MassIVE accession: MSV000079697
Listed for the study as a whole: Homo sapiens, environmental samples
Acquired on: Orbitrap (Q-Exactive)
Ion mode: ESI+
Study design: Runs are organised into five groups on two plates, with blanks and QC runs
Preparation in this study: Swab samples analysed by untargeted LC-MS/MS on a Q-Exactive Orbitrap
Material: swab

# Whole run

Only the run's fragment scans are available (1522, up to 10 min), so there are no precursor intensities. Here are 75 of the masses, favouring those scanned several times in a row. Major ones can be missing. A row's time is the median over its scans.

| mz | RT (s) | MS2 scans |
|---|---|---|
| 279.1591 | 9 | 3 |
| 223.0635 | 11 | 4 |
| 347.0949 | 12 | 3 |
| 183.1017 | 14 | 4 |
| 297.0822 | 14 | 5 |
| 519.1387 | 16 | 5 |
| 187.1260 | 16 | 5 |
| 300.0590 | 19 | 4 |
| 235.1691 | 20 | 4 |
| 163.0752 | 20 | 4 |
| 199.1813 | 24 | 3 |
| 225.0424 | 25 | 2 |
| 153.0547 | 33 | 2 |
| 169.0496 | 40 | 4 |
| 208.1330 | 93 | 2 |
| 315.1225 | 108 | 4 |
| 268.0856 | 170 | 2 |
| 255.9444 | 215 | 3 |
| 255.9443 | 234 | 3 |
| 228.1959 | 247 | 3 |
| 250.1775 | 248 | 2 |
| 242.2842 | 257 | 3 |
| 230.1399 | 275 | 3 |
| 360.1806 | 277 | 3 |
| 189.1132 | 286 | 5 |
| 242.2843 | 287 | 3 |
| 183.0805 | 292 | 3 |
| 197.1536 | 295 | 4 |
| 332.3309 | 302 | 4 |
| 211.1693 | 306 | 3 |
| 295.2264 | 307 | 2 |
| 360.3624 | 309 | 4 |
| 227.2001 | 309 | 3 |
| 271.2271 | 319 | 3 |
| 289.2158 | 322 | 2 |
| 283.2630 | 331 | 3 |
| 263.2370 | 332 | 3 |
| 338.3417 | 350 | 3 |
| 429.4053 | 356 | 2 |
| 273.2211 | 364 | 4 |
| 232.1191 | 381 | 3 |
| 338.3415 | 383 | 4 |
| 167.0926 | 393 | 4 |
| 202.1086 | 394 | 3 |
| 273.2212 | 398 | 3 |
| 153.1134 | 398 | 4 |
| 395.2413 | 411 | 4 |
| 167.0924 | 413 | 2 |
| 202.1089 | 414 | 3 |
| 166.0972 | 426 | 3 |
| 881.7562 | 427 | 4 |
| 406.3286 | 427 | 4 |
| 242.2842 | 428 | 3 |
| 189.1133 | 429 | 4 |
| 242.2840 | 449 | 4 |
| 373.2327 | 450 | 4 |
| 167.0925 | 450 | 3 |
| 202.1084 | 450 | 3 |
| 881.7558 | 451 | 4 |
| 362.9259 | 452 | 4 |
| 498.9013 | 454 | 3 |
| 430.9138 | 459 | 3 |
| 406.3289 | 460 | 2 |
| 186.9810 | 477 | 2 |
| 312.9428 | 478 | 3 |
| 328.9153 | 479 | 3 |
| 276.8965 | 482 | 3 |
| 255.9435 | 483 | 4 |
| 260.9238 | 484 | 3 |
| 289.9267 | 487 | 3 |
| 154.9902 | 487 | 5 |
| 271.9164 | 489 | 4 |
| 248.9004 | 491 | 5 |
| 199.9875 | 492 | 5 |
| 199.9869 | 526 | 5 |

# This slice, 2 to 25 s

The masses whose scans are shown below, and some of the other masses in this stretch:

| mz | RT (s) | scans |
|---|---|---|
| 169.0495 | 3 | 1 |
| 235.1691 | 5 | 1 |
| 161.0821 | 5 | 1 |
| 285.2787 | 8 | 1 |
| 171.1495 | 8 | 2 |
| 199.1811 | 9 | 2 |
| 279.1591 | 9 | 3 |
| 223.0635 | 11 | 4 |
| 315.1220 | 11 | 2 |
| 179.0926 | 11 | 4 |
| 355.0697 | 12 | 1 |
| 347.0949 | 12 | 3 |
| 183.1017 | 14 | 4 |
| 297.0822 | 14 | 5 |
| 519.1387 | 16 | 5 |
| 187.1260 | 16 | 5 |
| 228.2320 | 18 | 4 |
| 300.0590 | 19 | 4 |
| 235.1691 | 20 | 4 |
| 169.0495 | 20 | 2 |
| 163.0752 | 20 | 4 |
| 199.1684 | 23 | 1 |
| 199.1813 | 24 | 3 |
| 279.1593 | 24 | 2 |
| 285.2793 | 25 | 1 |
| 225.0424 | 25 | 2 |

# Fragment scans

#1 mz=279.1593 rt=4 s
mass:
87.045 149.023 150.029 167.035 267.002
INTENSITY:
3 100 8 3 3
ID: Likely formula C16H22O4 ([M+H]+, ion C16H23O4+).
Assigned peaks:
- 149.023 = C8H5O3+

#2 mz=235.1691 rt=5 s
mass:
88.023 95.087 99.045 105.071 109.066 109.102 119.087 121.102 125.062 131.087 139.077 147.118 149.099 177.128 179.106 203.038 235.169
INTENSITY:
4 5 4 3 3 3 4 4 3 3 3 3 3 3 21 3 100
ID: The ion is C15H23O2+.

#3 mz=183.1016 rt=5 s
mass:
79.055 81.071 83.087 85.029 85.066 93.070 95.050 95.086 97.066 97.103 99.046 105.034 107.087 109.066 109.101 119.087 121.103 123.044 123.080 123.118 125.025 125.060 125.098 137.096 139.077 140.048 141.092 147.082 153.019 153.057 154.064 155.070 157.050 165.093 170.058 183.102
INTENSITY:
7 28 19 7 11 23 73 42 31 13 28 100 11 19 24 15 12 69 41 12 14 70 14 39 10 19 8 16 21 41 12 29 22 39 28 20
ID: Likely formula C10H14O3 ([M+H]+, ion C10H15O3+).
Assigned peaks:
- 79.055 = C6H7+
- 83.087 = C6H11+
- 85.029 = C4H5O2+
- 85.066 = C5H9O+
- 93.070 = C7H9+
- 95.050 = C6H7O+
- 95.086 = C7H11+
- 105.034 = C7H5O+
- 107.087 = C8H11+
- 109.101 = C8H13+
- 123.044 = C7H7O2+
- 123.080 = C8H11O+
- 125.060 = C7H9O2+
- 137.096 = C9H13O+
- 139.077 = C8H11O2+
- 141.092 = C8H13O2+
- 154.064 = C8H10O3+•
- 155.070 = C8H11O3+
- 183.102 = C10H15O3+ (precursor)

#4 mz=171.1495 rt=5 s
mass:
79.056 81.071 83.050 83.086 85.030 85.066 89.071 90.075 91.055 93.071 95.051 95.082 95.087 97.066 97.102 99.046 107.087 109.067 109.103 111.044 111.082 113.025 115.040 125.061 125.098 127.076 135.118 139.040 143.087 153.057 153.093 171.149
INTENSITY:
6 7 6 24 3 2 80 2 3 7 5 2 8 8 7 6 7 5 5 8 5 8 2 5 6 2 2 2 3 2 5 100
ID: Likely formula C9H18N2O ([M+H]+, ion C9H19N2O+).
Chance of each structure for C9H18N2O [M+H]+:
- 3-Cyclohexyl-1,1-dimethylurea, CN(C)C(=O)NC1CCCCC1 (0.24)
- 1-Cyclohexyl-3-ethylurea, CCNC(=O)NC1CCCCC1 (0.05)
- something else (0.71)
Assigned peaks:
- 81.071 = C6H9+
- 83.050 = C5H7O+
- 83.086 = C6H11+
- 89.071 = C3H9N2O+
- 97.102 = C7H13+
- 171.149 = C9H19N2O+ (precursor)

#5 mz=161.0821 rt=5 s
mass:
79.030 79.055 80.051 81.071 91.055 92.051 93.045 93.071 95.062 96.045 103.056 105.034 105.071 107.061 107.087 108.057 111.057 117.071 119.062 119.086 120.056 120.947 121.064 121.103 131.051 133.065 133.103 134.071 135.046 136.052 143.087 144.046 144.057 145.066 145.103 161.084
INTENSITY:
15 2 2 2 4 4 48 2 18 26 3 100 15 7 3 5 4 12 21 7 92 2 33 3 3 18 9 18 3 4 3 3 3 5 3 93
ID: The ion is C8H9N4+.

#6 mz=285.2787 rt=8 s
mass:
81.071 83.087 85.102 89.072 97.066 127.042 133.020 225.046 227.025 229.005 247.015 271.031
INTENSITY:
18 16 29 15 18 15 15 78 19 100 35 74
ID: Ion formula probably C18H37O2+. Some main peaks are unassigned, so the spectrum may be mixed.

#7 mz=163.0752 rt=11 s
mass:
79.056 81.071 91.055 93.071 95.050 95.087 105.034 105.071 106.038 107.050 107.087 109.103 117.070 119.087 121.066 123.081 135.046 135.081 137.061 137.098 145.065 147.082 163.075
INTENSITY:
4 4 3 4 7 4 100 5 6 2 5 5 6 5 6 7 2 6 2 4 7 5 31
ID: The ion is C10H11O2+. This scan alone may not settle the call.
Chance of each structure for C10H10O2 [M+H]+:
- Benzoylacetone, CC(=O)CC(=O)c1ccccc1 (0.24)
- Allyl benzoate, C=CCOC(=O)c1ccccc1 (0.06)
- something else (0.70)
Assigned peaks:
- 95.050 = C6H7O+
- 105.034 = C7H5O+
- 105.071 = C8H9+
- 117.070 = C9H9+
- 135.081 = C9H11O+
- 145.065 = C10H9O+
- 163.075 = C10H11O2+ (precursor)

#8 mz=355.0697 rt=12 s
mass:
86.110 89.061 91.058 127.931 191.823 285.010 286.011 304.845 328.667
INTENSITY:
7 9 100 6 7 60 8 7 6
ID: Reads as siloxane background ion. This scan alone may not settle the call.

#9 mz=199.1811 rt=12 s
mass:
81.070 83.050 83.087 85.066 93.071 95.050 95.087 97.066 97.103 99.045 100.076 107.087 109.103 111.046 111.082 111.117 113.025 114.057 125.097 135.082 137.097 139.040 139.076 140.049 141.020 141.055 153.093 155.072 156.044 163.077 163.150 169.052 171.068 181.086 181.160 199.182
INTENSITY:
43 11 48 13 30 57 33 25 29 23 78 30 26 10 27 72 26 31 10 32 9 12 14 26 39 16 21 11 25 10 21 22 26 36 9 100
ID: Ion formula probably C11H23N2O+. Another ion of the same compound would help confirm this.

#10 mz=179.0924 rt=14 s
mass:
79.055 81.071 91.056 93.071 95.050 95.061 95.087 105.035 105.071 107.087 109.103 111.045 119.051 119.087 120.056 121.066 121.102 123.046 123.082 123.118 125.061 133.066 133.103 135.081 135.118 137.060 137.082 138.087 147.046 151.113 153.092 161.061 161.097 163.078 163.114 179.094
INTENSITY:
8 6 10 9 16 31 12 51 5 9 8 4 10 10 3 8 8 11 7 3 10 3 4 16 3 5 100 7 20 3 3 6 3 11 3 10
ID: Ion formula probably C8H11N4O+. This scan alone may not settle the call.
Assigned peaks:
- 79.055 = C6H7+
- 81.071 = C6H9+
- 95.050 = C6H7O+
- 95.061 = C5H7N2+
- 135.081 = C7H9N3+•
- 137.082 = C6H9N4+
- 179.094 = C8H11N4O+ (precursor)

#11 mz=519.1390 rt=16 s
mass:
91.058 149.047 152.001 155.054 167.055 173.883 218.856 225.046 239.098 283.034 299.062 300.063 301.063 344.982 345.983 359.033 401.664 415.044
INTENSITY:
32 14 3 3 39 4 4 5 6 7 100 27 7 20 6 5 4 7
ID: Reads as siloxane background ion.

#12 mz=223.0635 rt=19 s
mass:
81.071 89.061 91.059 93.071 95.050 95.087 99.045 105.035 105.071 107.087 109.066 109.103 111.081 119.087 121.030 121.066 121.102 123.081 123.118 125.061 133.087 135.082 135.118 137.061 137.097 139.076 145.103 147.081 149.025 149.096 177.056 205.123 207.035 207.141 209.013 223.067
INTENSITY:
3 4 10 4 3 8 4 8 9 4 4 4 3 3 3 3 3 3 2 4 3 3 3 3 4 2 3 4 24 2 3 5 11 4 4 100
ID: Fragments with one fitting formula: 133.087 C6H13O3+, 111.081 C7H11O+, 99.045 C5H7O2+, 93.071 C7H9+.

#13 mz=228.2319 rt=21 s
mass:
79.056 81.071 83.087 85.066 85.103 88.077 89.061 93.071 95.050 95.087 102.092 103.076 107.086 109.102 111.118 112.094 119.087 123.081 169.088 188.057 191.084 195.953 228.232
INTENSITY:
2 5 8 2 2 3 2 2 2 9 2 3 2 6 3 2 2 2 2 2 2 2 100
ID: Ion formula probably C14H30NO+.

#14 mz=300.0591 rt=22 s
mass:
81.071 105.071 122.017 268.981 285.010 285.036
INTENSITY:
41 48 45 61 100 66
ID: Reads as siloxane background ion. This scan alone may not settle the call.

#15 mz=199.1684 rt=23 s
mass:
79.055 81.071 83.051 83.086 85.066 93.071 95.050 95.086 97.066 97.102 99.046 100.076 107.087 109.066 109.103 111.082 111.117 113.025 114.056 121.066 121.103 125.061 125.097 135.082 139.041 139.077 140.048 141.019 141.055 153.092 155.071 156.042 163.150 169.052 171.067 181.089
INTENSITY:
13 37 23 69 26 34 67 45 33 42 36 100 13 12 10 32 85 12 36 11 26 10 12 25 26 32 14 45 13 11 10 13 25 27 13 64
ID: The ion is C12H23O2+.

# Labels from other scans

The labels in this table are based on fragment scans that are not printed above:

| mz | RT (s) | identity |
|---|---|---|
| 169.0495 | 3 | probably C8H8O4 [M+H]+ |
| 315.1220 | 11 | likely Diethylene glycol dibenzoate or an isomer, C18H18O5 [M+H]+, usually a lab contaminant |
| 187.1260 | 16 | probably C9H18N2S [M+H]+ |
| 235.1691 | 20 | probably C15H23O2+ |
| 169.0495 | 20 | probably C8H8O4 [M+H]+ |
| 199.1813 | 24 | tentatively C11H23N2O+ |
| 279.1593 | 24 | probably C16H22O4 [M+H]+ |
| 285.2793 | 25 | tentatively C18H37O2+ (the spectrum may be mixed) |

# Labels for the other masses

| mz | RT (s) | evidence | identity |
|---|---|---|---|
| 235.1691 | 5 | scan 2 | probably C15H23O2+ |
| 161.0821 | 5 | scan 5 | probably C8H9N4+ |
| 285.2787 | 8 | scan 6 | tentatively C18H37O2+ (the spectrum may be mixed) |
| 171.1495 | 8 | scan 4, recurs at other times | probably C9H18N2O [M+H]+ (perhaps background, or a peak's tail) |
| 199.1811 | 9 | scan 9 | tentatively C11H23N2O+ |
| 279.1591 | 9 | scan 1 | probably C16H22O4 [M+H]+ |
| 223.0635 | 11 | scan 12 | no label |
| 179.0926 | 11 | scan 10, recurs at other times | tentatively C8H11N4O+ (perhaps background, or a peak's tail) |
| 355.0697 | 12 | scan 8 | probably a siloxane background ion |
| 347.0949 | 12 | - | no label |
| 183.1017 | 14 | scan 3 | probably C10H14O3 [M+H]+ |
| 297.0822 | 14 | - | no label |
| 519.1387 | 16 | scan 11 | probably a siloxane background ion |
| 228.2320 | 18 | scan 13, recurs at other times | tentatively C14H30NO+ (perhaps background, or a peak's tail) |
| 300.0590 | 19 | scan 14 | probably a siloxane background ion |
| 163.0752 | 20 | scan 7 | probably C10H11O2+ |
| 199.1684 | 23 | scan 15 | probably C12H23O2+ |
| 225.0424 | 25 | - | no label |